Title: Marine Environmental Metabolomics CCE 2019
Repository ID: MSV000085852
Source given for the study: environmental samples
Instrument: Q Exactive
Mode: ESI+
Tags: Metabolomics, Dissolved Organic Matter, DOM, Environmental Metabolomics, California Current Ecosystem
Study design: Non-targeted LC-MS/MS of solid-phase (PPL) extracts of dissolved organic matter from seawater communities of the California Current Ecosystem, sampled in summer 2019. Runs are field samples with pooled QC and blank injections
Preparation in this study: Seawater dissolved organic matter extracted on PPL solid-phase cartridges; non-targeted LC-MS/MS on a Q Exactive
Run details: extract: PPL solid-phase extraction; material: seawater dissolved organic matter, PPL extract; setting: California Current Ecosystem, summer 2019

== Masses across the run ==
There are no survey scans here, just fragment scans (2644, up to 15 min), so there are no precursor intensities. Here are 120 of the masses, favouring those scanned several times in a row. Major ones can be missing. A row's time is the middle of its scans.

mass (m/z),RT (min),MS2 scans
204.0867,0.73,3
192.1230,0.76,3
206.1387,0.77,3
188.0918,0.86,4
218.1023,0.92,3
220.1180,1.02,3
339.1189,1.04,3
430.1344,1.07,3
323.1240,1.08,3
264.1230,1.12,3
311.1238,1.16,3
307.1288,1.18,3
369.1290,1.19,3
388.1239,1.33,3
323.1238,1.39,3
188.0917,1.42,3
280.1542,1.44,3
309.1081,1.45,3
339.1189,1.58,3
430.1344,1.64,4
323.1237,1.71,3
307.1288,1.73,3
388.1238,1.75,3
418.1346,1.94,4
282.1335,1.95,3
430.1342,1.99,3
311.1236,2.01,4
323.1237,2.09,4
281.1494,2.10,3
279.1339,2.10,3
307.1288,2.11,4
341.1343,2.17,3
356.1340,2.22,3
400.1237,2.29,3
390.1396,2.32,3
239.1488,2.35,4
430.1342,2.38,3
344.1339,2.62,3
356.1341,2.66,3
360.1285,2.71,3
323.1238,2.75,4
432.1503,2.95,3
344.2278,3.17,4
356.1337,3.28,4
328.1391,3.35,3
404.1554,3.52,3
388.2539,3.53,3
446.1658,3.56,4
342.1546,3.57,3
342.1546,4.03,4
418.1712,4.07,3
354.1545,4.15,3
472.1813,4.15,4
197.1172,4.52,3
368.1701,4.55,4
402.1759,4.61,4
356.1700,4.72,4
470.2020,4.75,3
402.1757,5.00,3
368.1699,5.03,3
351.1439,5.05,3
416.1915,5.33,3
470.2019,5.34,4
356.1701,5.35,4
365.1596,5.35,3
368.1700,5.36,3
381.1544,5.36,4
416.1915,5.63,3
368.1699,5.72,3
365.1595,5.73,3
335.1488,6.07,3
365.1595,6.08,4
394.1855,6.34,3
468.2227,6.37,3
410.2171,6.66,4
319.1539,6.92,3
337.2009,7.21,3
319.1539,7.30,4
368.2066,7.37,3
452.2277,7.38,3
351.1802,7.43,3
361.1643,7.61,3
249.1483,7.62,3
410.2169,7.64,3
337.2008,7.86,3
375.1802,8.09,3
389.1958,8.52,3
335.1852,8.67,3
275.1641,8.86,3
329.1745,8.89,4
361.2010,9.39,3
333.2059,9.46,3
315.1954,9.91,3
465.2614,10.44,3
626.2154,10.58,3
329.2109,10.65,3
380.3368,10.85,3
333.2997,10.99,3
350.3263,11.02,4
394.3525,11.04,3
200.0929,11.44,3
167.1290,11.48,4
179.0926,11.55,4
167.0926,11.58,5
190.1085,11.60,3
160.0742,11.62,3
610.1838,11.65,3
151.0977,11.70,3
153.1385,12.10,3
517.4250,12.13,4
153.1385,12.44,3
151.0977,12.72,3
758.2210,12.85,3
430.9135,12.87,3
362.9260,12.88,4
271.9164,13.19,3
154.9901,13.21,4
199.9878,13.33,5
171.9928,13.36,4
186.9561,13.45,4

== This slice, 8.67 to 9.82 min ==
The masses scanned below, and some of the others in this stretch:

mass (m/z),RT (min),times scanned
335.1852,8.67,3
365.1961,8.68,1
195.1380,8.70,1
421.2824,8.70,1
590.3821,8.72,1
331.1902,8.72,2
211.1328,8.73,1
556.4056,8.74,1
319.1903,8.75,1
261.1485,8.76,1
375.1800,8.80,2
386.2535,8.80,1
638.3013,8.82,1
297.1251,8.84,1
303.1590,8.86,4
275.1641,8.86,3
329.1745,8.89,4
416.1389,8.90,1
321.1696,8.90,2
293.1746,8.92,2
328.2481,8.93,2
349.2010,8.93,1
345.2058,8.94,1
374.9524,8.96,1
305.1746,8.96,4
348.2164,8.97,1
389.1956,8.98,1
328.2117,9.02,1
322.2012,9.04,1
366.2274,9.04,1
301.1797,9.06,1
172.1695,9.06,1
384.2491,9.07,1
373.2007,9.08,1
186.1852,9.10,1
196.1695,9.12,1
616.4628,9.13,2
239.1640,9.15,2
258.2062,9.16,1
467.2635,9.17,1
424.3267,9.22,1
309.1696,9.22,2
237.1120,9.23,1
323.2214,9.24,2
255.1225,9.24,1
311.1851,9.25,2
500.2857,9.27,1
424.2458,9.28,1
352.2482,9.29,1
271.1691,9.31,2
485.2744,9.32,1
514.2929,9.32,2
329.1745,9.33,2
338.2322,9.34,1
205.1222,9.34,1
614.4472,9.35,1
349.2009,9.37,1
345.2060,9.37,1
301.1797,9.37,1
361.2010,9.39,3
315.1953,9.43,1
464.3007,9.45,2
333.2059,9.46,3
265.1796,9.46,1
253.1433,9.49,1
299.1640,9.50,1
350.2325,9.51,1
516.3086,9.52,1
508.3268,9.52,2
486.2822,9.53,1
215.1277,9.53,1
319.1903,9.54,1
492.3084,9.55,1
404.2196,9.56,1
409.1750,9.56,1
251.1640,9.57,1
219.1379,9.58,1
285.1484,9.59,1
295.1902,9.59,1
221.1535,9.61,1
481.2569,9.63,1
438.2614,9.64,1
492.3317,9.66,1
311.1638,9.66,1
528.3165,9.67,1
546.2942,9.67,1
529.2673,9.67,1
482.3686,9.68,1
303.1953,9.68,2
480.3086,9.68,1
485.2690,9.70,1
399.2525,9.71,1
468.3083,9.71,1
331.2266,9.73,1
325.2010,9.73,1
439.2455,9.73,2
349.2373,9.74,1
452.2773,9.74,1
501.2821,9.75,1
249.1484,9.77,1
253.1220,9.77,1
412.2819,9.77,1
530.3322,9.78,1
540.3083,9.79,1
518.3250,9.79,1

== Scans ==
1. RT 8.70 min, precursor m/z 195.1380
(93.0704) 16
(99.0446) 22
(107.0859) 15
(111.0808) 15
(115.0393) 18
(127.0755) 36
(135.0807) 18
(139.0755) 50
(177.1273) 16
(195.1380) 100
Composition C12H19O2+; not identified further. Confidence 1.00.
Peaks: 195.1380 = C12H19O2+ (precursor) | 177.1273 = C12H17O+ loss of H2O | 139.0755 = C8H11O2+ loss of C4H8 | 135.0807 = C9H11O+ loss of C3H8O | 127.0755 = C7H11O2+ loss of C5H8 | 111.0808 = C7H11O+ loss of C5H8O | 107.0859 = C8H11+ loss of C4H8O2 | 99.0446 = C5H7O2+ loss of C7H12 | 93.0704 = C7H9+

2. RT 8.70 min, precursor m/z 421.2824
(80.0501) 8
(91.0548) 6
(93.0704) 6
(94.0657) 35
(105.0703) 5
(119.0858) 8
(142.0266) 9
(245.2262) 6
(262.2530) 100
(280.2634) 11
C20H42N2O5P+; most likely C20H41N2O5P as [M+H]+. No structure assigned. Confidence 0.98. Likely class: Organic phosphoric acids and derivatives.
Peaks: 280.2634 = C18H34NO+ | 262.2530 = C18H32N+ | 245.2262 = C18H29+ | 142.0266 = C2H9NO4P+ | 119.0858 = C9H11+ | 105.0703 = C8H9+ | 94.0657 = C6H8N+ | 93.0704 = C7H9+ | 91.0548 = C7H7+ | 80.0501 = C5H6N+
Candidates for C20H41N2O5P [M+H]+, with the chance of each: CCCCCCCCCC=CCCC=CC(O)C(N)COP(=O)(O)OCCN (in silico), p=0.16 | none of these, p=0.84

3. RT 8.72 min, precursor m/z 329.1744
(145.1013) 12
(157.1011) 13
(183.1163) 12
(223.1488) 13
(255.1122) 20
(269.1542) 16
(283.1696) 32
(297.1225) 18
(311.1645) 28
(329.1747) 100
Composition C20H25O4+; not identified further. Confidence 1.00.
Peaks: 329.1747 = C20H25O4+ (precursor) | 311.1645 = C20H23O3+ loss of H2O | 283.1696 = C19H23O2+ loss of CH2O2 | 269.1542 = C18H21O2+ loss of C2H4O2 | 223.1488 = C17H19+ | 157.1011 = C12H13+

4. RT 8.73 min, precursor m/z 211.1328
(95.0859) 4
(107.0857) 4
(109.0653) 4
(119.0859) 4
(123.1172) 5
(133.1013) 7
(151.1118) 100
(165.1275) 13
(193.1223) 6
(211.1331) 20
C12H19O3+; most likely C12H18O3 as [M+H]+. No structure assigned. Confidence 0.92.
Peaks: 211.1331 = C12H19O3+ (precursor) | 193.1223 = C12H17O2+ loss of H2O | 165.1275 = C11H17O+ loss of CH2O2 | 151.1118 = C10H15O+ loss of C2H4O2 | 123.1172 = C9H15+ loss of C3H4O3 | 119.0859 = C9H11+ loss of C3H8O3
Candidates for C12H18O3 [M+H]+, with the chance of each: Jasmonic acid, CCC=CCC1C(=O)CCC1CC(=O)O, p=0.21 | CCCc1oc(CCC(=O)O)c(C)c1C (in silico), p=0.09 | none of these, p=0.70

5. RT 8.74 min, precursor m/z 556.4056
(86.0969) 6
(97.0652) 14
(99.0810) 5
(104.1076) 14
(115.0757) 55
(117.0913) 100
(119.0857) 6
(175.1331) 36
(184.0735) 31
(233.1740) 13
Formula candidates: C27H58NO10+ 0.51. Assuming C27H58NO10+: peaks explained: 175.1331 C9H19O3+, 119.0857 C9H11+, 117.0913 C6H13O2+, 115.0757 C6H11O2+, 99.0810 C6H11O+, 97.0652 C6H9O+. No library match.

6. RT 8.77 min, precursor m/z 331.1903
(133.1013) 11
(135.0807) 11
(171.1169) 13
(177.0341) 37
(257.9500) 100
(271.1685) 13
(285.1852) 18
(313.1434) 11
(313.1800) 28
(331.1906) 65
Composition C20H27O4+; not identified further. Confidence 1.00.
Peaks: 331.1906 = C20H27O4+ (precursor) | 313.1800 = C20H25O3+ loss of H2O | 285.1852 = C19H25O2+ loss of CH2O2 | 171.1169 = C13H15+ | 135.0807 = C9H11O+

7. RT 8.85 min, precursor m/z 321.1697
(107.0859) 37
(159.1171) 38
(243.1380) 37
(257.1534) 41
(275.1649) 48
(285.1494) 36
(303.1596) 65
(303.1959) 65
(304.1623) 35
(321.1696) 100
C18H25O5+; most likely C18H24O5 as [M+H]+. No structure assigned. Confidence 0.89.
Peaks: 321.1696 = C18H25O5+ (precursor) | 303.1596 = C18H23O4+ loss of H2O | 285.1494 = C18H21O3+ loss of 2 H2O | 275.1649 = C17H23O3+ loss of CH2O2 | 257.1534 = C17H21O2+ loss of CH2O2 + H2O | 243.1380 = C16H19O2+ loss of C2H6O3 | 159.1171 = C12H15+ | 107.0859 = C8H11+

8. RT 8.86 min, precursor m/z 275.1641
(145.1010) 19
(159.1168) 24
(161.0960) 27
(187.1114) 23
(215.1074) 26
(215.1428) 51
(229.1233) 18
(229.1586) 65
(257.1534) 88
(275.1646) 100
Composition C17H23O3+; not identified further. Confidence 1.00.
Peaks: 275.1646 = C17H23O3+ (precursor) | 229.1586 = C16H21O+ loss of CH2O2 | 229.1233 = C15H17O2+ loss of C2H6O | 215.1428 = C15H19O+ loss of C2H4O2 | 215.1074 = C14H15O2+ loss of C3H8O | 187.1114 = C13H15O+ loss of C4H8O2 | 161.0960 = C11H13O+ | 159.1168 = C12H15+

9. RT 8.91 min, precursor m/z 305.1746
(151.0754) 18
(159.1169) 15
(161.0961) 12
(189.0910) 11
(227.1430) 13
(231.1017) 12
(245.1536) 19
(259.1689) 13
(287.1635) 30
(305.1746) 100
Composition C18H25O4+; not identified further. Confidence 1.00.
Peaks: 305.1746 = C18H25O4+ (precursor) | 245.1536 = C16H21O2+ loss of C2H4O2 | 231.1017 = C14H15O3+ loss of C4H10O | 227.1430 = C16H19O+ loss of C2H6O3 | 189.0910 = C12H13O2+ | 161.0961 = C11H13O+ | 159.1169 = C12H15+ | 151.0754 = C9H11O2+

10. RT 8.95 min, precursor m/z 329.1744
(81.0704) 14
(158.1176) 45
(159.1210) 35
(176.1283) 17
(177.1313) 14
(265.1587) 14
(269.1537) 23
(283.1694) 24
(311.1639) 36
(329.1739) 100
Composition C20H25O4+; not identified further. A better scan would help confirm this. Confidence 0.98.
Peaks: 329.1739 = C20H25O4+ (precursor) | 311.1639 = C20H23O3+ loss of H2O | 283.1694 = C19H23O2+ loss of CH2O2 | 269.1537 = C18H21O2+ loss of C2H4O2 | 265.1587 = C19H21O+ loss of CH2O2 + H2O | 81.0704 = C6H9+

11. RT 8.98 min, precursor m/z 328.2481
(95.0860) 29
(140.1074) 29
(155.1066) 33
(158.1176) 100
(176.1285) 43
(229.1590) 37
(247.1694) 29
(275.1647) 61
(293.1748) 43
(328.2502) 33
Likely CC(C)CC1NC(=O)CCCCCCCC(C)OC(=O)CC1O or a close isomer (C18H33NO4, [M+H]+). Confidence 0.71.
Peaks: 328.2502 = C18H34NO4+ (precursor) | 247.1694 = C16H23O2+ | 229.1590 = C16H21O+ | 176.1285 = C8H18NO3+ | 158.1176 = C8H16NO2+ | 155.1066 = C9H15O2+ | 140.1074 = C8H14NO+ | 95.0860 = C7H11+

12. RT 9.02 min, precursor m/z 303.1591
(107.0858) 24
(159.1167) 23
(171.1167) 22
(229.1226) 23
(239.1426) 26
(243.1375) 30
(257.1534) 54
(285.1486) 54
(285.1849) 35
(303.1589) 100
Composition C18H23O4+; not identified further. Confidence 1.00.
Peaks: 303.1589 = C18H23O4+ (precursor) | 285.1486 = C18H21O3+ loss of H2O | 229.1226 = C15H17O2+ loss of C3H6O2 | 171.1167 = C13H15+ | 159.1167 = C12H15+ | 107.0858 = C8H11+

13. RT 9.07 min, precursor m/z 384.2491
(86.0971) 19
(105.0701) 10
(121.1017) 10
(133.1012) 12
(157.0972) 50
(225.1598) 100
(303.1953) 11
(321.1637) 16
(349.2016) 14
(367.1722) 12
Fragments with one fitting formula: 121.1017 C9H13+, 105.0701 C8H9+, 86.0971 C5H12N+. Commonly read as 86.0971 (leucine or isoleucine immonium), though other structures fit. Formula candidates: C19H34N3O5+ 0.39. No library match.

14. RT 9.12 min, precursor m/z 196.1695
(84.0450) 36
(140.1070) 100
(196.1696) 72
C12H22NO+; most likely C12H21NO as [M+H]+. No structure assigned. Confidence 0.93.
Peaks: 196.1696 = C12H22NO+ (precursor) | 140.1070 = C8H14NO+ loss of C4H8 | 84.0450 = C4H6NO+

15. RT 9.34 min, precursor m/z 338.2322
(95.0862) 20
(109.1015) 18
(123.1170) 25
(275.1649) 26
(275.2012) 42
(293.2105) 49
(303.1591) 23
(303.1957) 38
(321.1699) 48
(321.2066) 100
C19H32NO4+; most likely C19H28O4 as [M+NH4]+. No structure assigned. Confidence 0.93.
Peaks: 321.2066 = C19H29O4+ loss of NH3 | 303.1957 = C19H27O3+ loss of H2O + NH3 | 275.2012 = C18H27O2+ loss of CH5NO2 | 275.1649 = C17H23O3+ | 123.1170 = C9H15+ | 109.1015 = C8H13+ | 95.0862 = C7H11+

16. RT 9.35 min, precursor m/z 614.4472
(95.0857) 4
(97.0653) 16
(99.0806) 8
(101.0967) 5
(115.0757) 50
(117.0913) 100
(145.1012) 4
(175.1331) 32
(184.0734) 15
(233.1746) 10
C30H64NO11+; most likely C30H60O11 as [M+NH4]+. No structure assigned. Confidence 0.91. Likely class: Organooxygen compounds.
Peaks: 233.1746 = C12H25O4+ | 175.1331 = C9H19O3+ | 117.0913 = C6H13O2+ | 115.0757 = C6H11O2+ | 101.0967 = C6H13O+ | 99.0806 = C6H11O+ | 97.0653 = C6H9O+
Candidates for C30H60O11 [M+NH4]+, with the chance of each: CC(O)COC(C)COC(C)COC(C)COC(C)COC(C)COC(C)COC(C)COC(C)COCC1CO1 (in silico), p=0.14 | CC(CO)OCC(C)OCC(C)OCC(C)OCC(C)OCC(C)OCC(C)OCC(C)OCC(C)OCC1CO1 (in silico), p=0.03 | none of these, p=0.83

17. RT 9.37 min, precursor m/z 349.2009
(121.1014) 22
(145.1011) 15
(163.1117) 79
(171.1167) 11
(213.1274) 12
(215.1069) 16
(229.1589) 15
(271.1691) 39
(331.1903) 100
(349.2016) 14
Composition C20H29O5+; not identified further. Confidence 1.00.
Peaks: 349.2016 = C20H29O5+ (precursor) | 331.1903 = C20H27O4+ loss of H2O | 271.1691 = C18H23O2+ loss of C2H6O3 | 229.1589 = C16H21O+ | 215.1069 = C14H15O2+ | 213.1274 = C15H17O+ | 171.1167 = C13H15+ | 163.1117 = C11H15O+ | 121.1014 = C9H13+

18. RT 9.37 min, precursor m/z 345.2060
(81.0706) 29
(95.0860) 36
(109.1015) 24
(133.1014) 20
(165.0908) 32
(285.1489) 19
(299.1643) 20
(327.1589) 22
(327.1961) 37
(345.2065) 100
Composition C21H29O4+; not identified further. Confidence 1.00.
Peaks: 345.2065 = C21H29O4+ (precursor) | 327.1961 = C21H27O3+ loss of H2O | 299.1643 = C19H23O3+ loss of C2H6O | 285.1489 = C18H21O3+ loss of C3H8O | 165.0908 = C10H13O2+ | 109.1015 = C8H13+ | 95.0860 = C7H11+ | 81.0706 = C6H9+

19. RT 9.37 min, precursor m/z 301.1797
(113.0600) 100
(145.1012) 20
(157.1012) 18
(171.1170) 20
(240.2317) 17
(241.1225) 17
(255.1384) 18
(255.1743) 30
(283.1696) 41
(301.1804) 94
Composition C19H25O3+; not identified further. Confidence 1.00.
Peaks: 301.1804 = C19H25O3+ (precursor) | 283.1696 = C19H23O2+ loss of H2O | 255.1743 = C18H23O+ loss of CH2O2 | 255.1384 = C17H19O2+ loss of C2H6O | 241.1225 = C16H17O2+ loss of C3H8O | 171.1170 = C13H15+ | 157.1012 = C12H13+ | 113.0600 = C6H9O2+

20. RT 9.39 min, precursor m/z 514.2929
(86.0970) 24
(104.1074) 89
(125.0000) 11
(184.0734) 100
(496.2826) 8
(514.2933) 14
Lipid: LPC 18:5 (C26H44NO7P, [M+H]+).
Peaks: 514.2933 = C26H45NO7P+ (precursor) | 496.2826 = C26H43NO6P+ loss of H2O | 184.0734 = C5H15NO4P+ | 125.0000 = C2H6O4P+ | 104.1074 = C5H14NO+ | 86.0970 = C5H12N+

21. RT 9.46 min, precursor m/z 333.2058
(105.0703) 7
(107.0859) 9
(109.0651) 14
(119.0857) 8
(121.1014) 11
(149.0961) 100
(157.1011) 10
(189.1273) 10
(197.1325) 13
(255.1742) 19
Composition C20H29O4+; not identified further. Confidence 1.00.
Peaks: 255.1742 = C18H23O+ loss of C2H6O3 | 197.1325 = C15H17+ | 189.1273 = C13H17O+ | 157.1011 = C12H13+ | 149.0961 = C10H13O+ | 121.1014 = C9H13+ | 119.0857 = C9H11+ | 109.0651 = C7H9O+ | 107.0859 = C8H11+ | 105.0703 = C8H9+

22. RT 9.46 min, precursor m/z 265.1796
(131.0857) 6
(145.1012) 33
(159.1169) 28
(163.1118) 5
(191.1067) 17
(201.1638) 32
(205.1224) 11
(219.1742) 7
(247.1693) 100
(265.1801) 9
C16H25O3+; most likely C16H24O3 as [M+H]+. No structure assigned. Confidence 0.90.
Peaks: 265.1801 = C16H25O3+ (precursor) | 247.1693 = C16H23O2+ loss of H2O | 219.1742 = C15H23O+ loss of CH2O2 | 205.1224 = C13H17O2+ loss of C3H8O | 201.1638 = C15H21+ loss of CH2O2 + H2O | 191.1067 = C12H15O2+ loss of C4H10O | 163.1118 = C11H15O+ | 159.1169 = C12H15+ | 131.0857 = C10H11+

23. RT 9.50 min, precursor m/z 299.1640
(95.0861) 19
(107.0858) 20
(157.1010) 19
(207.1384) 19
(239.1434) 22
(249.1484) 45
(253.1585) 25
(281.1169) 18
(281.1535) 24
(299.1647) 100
Composition C19H23O3+; not identified further. Confidence 0.98.
Peaks: 299.1647 = C19H23O3+ (precursor) | 281.1535 = C19H21O2+ loss of H2O | 253.1585 = C18H21O+ loss of CH2O2 | 249.1484 = C15H21O3+ loss of C4H2 | 239.1434 = C17H19O+ loss of C2H4O2 | 207.1384 = C13H19O2+ loss of C6H4O | 157.1010 = C12H13+ | 107.0858 = C8H11+ | 95.0861 = C7H11+

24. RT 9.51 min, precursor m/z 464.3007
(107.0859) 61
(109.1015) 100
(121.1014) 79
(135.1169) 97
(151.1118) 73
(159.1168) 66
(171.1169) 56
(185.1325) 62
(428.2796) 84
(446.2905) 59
Composition C26H42NO6+; not identified further. Confidence 1.00.
Peaks: 446.2905 = C26H40NO5+ loss of H2O | 428.2796 = C26H38NO4+ loss of 2 H2O | 185.1325 = C14H17+ | 171.1169 = C13H15+ | 159.1168 = C12H15+ | 151.1118 = C10H15O+ | 135.1169 = C10H15+ | 121.1014 = C9H13+ | 109.1015 = C8H13+ | 107.0859 = C8H11+

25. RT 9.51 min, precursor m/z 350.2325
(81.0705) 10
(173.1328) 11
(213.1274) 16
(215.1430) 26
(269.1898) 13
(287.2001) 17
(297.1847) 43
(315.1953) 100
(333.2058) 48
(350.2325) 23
C20H32NO4+; most likely C20H28O4 as [M+NH4]+. No structure assigned. Confidence 0.99.
Peaks: 350.2325 = C20H32NO4+ (precursor) | 333.2058 = C20H29O4+ loss of NH3 | 315.1953 = C20H27O3+ loss of H2O + NH3 | 297.1847 = C20H25O2+ loss of 2 H2O + NH3 | 269.1898 = C19H25O+ | 215.1430 = C15H19O+ | 173.1328 = C13H17+ | 81.0705 = C6H9+

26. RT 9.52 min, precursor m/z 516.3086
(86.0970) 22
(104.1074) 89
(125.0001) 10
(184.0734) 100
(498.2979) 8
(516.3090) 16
lysophosphatidylcholine; LPC 18:4; C26H46NO7P; [M+H]+. The chain is known only by its carbons and double bonds.
Peaks: 516.3090 = C26H47NO7P+ (precursor) | 498.2979 = C26H45NO6P+ loss of H2O | 184.0734 = C5H15NO4P+ | 125.0001 = C2H6O4P+ | 104.1074 = C5H14NO+ | 86.0970 = C5H12N+

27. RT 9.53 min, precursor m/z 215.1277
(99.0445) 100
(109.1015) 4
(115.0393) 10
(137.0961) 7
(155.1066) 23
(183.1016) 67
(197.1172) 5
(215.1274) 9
C11H19O4+; most likely C11H18O4 as [M+H]+. No structure assigned. Confidence 0.98. Likely class: Keto acids and derivatives.
Peaks: 215.1274 = C11H19O4+ (precursor) | 197.1172 = C11H17O3+ loss of H2O | 183.1016 = C10H15O3+ loss of CH4O | 155.1066 = C9H15O2+ loss of C2H4O2 | 137.0961 = C9H13O+ loss of C2H6O3 | 115.0393 = C5H7O3+ | 99.0445 = C5H7O2+
Candidates for C11H18O4 [M+H]+, with the chance of each: methyl 4,6-dioxodecanoate, CCCCC(=O)CC(=O)CCC(=O)OC, p=0.18 | methyl 6,9-dioxodecanoate, COC(=O)CCCCC(=O)CCC(C)=O, p=0.03 | none of these, p=0.79

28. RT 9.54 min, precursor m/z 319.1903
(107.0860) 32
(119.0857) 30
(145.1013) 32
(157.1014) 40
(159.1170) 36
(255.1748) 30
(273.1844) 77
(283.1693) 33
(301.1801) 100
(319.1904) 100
Composition C19H27O4+; not identified further. Confidence 1.00.
Peaks: 319.1904 = C19H27O4+ (precursor) | 301.1801 = C19H25O3+ loss of H2O | 283.1693 = C19H23O2+ loss of 2 H2O | 255.1748 = C18H23O+ loss of CH2O2 + H2O | 159.1170 = C12H15+ | 157.1014 = C12H13+ | 119.0857 = C9H11+ | 107.0860 = C8H11+

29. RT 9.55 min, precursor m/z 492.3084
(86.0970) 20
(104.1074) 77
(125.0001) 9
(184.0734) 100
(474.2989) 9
Level 3: LPC 16:2 | C24H46NO7P | [M+H]+.
Peaks: 474.2989 = C24H45NO6P+ loss of H2O | 184.0734 = C5H15NO4P+ | 125.0001 = C2H6O4P+ | 104.1074 = C5H14NO+ | 86.0970 = C5H12N+

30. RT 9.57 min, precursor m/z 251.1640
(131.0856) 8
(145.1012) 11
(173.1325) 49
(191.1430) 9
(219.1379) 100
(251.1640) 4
Composition C15H23O3+; not identified further. Confidence 1.00.
Peaks: 251.1640 = C15H23O3+ (precursor) | 219.1379 = C14H19O2+ loss of CH4O | 191.1430 = C13H19O+ loss of C2H4O2 | 173.1325 = C13H17+ loss of C2H6O3 | 131.0856 = C10H11+

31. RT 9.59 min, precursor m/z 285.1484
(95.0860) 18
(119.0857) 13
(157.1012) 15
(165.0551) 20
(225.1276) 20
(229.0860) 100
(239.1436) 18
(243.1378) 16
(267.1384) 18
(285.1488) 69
Composition C18H21O3+; not identified further. Confidence 1.00.
Peaks: 285.1488 = C18H21O3+ (precursor) | 267.1384 = C18H19O2+ loss of H2O | 243.1378 = C16H19O2+ loss of C2H2O | 239.1436 = C17H19O+ loss of CH2O2 | 229.0860 = C14H13O3+ loss of C4H8 | 225.1276 = C16H17O+ loss of C2H4O2 | 165.0551 = C9H9O3+ | 157.1012 = C12H13+ | 119.0857 = C9H11+ | 95.0860 = C7H11+

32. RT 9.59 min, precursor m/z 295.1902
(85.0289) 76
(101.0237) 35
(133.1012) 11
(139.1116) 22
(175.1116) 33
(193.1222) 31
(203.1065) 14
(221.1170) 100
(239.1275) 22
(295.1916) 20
C17H27O4+; most likely C17H26O4 as [M+H]+. No structure assigned. Confidence 0.87.
Peaks: 295.1916 = C17H27O4+ (precursor) | 221.1170 = C13H17O3+ loss of C4H10O | 193.1222 = C12H17O2+ | 175.1116 = C12H15O+ | 139.1116 = C9H15O+ | 101.0237 = C4H5O3+ | 85.0289 = C4H5O2+

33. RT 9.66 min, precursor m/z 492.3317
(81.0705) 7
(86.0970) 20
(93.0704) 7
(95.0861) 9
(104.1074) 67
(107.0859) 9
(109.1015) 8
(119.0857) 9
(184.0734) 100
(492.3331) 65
Formula candidates: C28H46NO6+ 0.85. Assuming C28H46NO6+: peaks explained: 119.0857 C9H11+, 109.1015 C8H13+, 107.0859 C8H11+, 104.1074 C5H14NO+, 95.0861 C7H11+, 93.0704 C7H9+, 86.0970 C5H12N+, 81.0705 C6H9+. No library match.

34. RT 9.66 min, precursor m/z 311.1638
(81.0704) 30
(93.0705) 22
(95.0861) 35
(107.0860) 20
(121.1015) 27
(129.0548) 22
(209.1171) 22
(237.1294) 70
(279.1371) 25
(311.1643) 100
Composition C20H23O3+; not identified further. Confidence 1.00.
Peaks: 311.1643 = C20H23O3+ (precursor) | 209.1171 = C12H17O3+ | 129.0548 = C6H9O3+ | 121.1015 = C9H13+ | 107.0860 = C8H11+ | 95.0861 = C7H11+ | 93.0705 = C7H9+ | 81.0704 = C6H9+
Candidates for C20H24O4 [M+H-H2O]+, with the chance of each: Crocetin, CC(C=CC=C(C)C(=O)O)=CC=CC=C(C)C=CC=C(C)C(=O)O, p=0.13 | none of these, p=0.87

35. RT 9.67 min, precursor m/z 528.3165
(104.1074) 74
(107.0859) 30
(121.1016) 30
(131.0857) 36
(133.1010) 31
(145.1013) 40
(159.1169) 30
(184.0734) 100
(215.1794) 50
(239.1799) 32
Fragments with one fitting formula: 159.1169 C12H15+, 131.0857 C10H11+, 121.1016 C9H13+, 107.0859 C8H11+, 104.1074 C5H14NO+. Commonly read as 104.1074 (choline), though other structures fit. Formula: undetermined. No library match.

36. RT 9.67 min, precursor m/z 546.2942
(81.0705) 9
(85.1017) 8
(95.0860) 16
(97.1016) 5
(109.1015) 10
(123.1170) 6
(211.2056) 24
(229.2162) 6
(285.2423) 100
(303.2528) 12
A weak lead: SQMG 14:0, C23H44O11S, [M+NH4]+. Confidence 0.67.
Peaks: 303.2528 = C17H35O4+ | 285.2423 = C17H33O3+ | 229.2162 = C14H29O2+ | 211.2056 = C14H27O+ | 123.1170 = C9H15+ | 109.1015 = C8H13+ | 97.1016 = C7H13+ | 95.0860 = C7H11+ | 85.1017 = C6H13+ | 81.0705 = C6H9+

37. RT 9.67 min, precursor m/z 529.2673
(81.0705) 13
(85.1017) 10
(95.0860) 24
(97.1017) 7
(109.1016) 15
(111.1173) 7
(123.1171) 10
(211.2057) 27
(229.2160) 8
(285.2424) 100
Comes out with scan 36, and the two masses fit one molecule, C23H44O11S, as [M+NH4]+ there and [M+H]+ here. Probably SQMG 14:0, C23H44O11S, as [M+H]+. Confidence 0.83.
Peaks: 285.2424 = C17H33O3+ | 229.2160 = C14H29O2+ | 211.2057 = C14H27O+ | 123.1171 = C9H15+ | 111.1173 = C8H15+ | 109.1016 = C8H13+ | 97.1017 = C7H13+ | 95.0860 = C7H11+ | 85.1017 = C6H13+ | 81.0705 = C6H9+

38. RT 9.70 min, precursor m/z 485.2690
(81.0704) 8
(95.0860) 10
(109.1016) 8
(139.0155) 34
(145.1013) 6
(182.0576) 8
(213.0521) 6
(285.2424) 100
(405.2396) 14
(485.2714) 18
Fragments with one fitting formula: 109.1016 C8H13+, 95.0860 C7H11+, 81.0704 C6H9+. Formula: undetermined. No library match.

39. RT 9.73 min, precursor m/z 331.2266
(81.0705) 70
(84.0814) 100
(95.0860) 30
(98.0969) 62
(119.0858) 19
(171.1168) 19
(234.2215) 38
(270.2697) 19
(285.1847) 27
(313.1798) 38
Neutral losses: C2H6O to 285.1847. Fragments with one fitting formula: 171.1168 C13H15+, 119.0858 C9H11+, 98.0969 C6H12N+, 95.0860 C7H11+, 84.0814 C5H10N+, 81.0705 C6H9+. Commonly read as 84.0814 (lysine or pipecolate immonium), though other structures fit. Formula: undetermined. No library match.

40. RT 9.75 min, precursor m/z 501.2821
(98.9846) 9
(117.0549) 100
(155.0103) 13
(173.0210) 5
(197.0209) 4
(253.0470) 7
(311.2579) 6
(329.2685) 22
A weak lead: LPG 16:0;O, C22H45O10P, [M+H]+. Confidence 0.63.
Peaks: 329.2685 = C19H37O4+ | 311.2579 = C19H35O3+ | 253.0470 = C8H14O7P+ | 173.0210 = C3H10O6P+ | 155.0103 = C3H8O5P+ | 117.0549 = C5H9O3+ | 98.9846 = H4O4P+

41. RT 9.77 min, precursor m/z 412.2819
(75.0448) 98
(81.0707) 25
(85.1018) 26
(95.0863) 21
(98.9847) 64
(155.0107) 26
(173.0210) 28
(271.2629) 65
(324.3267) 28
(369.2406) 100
A weak lead: LPE O-14:0, C19H42NO6P, [M+H]+. Confidence 0.51.
Peaks: 369.2406 = C17H38O6P+ loss of C2H5N | 173.0210 = C3H10O6P+ | 155.0107 = C3H8O5P+ | 98.9847 = H4O4P+ | 95.0863 = C7H11+ | 85.1018 = C6H13+ | 81.0707 = C6H9+ | 75.0448 = C3H7O2+

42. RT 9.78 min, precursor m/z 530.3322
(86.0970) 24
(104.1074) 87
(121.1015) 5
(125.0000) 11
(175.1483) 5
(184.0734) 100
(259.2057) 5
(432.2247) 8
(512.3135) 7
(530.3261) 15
Fragments with one fitting formula: 104.1074 C5H14NO+, 86.0970 C5H12N+. Commonly read as 104.1074 (choline), though other structures fit. Formula: undetermined. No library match.

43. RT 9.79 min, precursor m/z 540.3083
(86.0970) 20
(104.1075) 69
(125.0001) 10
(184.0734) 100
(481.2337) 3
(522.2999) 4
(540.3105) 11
Ion formula probably C26H48NNaO7P+. Confidence 0.63.
Peaks: 540.3105 = C26H48NNaO7P+ (precursor) | 104.1075 = C5H14NO+ | 86.0970 = C5H12N+

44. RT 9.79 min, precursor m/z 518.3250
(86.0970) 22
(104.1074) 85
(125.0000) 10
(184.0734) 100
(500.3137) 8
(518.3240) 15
Level 3: LPC 18:3 | C26H48NO7P | [M+H]+.
Peaks: 518.3240 = C26H49NO7P+ (precursor) | 500.3137 = C26H47NO6P+ loss of H2O | 184.0734 = C5H15NO4P+ | 125.0000 = C2H6O4P+ | 104.1074 = C5H14NO+ | 86.0970 = C5H12N+

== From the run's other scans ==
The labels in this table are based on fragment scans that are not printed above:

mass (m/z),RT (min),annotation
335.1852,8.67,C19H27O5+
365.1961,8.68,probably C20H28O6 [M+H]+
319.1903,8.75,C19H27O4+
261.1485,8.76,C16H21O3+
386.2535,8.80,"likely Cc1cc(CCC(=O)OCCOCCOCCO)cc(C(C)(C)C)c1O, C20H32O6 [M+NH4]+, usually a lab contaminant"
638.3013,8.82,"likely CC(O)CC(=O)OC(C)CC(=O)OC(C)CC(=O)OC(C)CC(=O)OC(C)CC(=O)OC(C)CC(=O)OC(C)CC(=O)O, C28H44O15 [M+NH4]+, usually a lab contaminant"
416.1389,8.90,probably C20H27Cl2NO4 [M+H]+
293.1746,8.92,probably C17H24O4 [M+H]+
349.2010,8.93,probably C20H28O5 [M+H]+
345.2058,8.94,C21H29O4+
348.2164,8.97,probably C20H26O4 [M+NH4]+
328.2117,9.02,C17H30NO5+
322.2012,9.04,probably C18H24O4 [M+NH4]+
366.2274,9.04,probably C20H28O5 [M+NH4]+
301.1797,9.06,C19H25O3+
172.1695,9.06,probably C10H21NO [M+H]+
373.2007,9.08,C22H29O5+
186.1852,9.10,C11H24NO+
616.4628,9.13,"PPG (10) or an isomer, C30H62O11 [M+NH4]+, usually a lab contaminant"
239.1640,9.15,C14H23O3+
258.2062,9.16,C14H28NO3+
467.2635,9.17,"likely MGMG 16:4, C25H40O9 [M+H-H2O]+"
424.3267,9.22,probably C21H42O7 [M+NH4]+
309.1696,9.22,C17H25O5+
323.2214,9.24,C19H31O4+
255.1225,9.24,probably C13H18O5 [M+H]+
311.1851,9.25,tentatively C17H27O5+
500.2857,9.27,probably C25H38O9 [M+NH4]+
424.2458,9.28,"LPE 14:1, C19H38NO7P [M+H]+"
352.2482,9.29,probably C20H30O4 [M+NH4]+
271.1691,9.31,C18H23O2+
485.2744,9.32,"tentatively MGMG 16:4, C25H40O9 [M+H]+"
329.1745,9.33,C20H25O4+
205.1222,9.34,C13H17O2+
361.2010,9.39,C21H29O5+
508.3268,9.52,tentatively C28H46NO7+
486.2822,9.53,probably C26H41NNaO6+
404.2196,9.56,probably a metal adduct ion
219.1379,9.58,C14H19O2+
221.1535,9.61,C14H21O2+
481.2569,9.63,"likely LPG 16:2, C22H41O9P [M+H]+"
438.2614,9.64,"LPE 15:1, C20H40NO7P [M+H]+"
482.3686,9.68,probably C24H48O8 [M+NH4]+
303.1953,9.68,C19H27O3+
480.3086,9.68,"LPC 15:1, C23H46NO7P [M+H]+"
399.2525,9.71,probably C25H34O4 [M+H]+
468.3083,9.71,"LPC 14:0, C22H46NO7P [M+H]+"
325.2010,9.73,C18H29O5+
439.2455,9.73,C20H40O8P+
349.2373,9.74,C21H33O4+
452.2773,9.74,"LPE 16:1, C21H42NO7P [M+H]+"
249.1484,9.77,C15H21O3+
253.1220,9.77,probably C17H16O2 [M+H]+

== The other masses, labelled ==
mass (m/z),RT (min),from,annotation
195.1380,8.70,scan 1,C12H19O2+
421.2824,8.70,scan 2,probably C20H41N2O5P [M+H]+
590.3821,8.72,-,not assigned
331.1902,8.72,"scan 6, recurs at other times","C20H27O4+ (perhaps background, or a peak's tail)"
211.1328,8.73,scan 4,probably C12H18O3 [M+H]+
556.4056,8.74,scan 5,not assigned
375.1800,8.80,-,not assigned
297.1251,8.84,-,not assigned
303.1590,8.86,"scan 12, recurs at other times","C18H23O4+ (perhaps background, or a peak's tail)"
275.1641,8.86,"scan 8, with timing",probably [M+H-H2O]+ of the molecule that gives 293.1746 (C17H24O4)
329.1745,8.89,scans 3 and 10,C20H25O4+
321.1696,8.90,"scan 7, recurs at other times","probably C18H24O5 [M+H]+ (perhaps background, or a peak's tail)"
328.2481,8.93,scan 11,"likely CC(C)CC1NC(=O)CCCCCCCC(C)OC(=O)CC1O or an isomer, C18H33NO4 [M+H]+"
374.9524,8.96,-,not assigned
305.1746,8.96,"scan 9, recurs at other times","C18H25O4+ (perhaps background, or a peak's tail)"
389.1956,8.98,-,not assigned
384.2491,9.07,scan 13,not assigned
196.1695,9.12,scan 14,probably C12H21NO [M+H]+
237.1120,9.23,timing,probably [M+H-H2O]+ of the molecule that gives 255.1225 (C13H18O5)
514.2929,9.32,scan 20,"LPC 18:5, C26H44NO7P [M+H]+"
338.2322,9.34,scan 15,probably C19H28O4 [M+NH4]+
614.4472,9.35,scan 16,probably C30H60O11 [M+NH4]+
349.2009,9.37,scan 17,C20H29O5+
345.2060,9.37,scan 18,C21H29O4+
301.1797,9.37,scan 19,C19H25O3+
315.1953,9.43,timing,probably [M+H-H2O]+ of the molecule that gives 350.2325 (C20H28O4)
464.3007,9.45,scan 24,C26H42NO6+
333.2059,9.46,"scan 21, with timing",probably [M+H]+ of the molecule that gives 350.2325 (C20H28O4)
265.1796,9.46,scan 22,probably C16H24O3 [M+H]+
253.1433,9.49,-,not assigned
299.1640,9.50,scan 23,C19H23O3+
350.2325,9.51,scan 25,probably C20H28O4 [M+NH4]+
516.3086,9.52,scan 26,"LPC 18:4, C26H46NO7P [M+H]+"
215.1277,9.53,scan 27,probably C11H18O4 [M+H]+
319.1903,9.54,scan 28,C19H27O4+
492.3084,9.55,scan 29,"LPC 16:2, C24H46NO7P [M+H]+"
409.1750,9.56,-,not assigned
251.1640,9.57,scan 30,C15H23O3+
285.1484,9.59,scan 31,C18H21O3+
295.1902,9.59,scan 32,probably C17H26O4 [M+H]+
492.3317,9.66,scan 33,not assigned
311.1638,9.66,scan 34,C20H23O3+
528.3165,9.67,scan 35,not assigned
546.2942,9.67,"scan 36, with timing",probably [M+NH4]+ of the molecule that gives 529.2673 (likely SQMG 14:0)
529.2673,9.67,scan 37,"likely SQMG 14:0, C23H44O11S [M+H]+"
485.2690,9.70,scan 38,not assigned
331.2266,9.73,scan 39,not assigned
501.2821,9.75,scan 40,"tentatively LPG 16:0;O, C22H45O10P [M+H]+"
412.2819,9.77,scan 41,"tentatively LPE O-14:0, C19H42NO6P [M+H]+"
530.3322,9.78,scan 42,not assigned
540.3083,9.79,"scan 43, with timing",probably [M+Na]+ of the molecule that gives 518.3250 (LPC 18:3)
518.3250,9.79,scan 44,"LPC 18:3, C26H48NO7P [M+H]+"

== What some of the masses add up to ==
- At 8.92 min, 2 masses probably come from one molecule, C17H24O4: 293.1746 [M+H]+ and 275.1641 [M+H-H2O]+.
- At 9.24 min, 2 masses probably come from one molecule, C13H18O5: 255.1225 [M+H]+ and 237.1120 [M+H-H2O]+.
- At 9.51 min, 3 masses probably come from one molecule, C20H28O4: 350.2325 [M+NH4]+, 333.2059 [M+H]+ and 315.1953 [M+H-H2O]+.
- At 9.67 min, 2 masses probably come from one molecule, likely SQMG 14:0 (C23H44O11S): 529.2673 [M+H]+ and 546.2942 [M+NH4]+.
- At 9.79 min, 2 masses probably come from one molecule, LPC 18:3 (C26H48NO7P): 518.3250 [M+H]+ and 540.3083 [M+Na]+.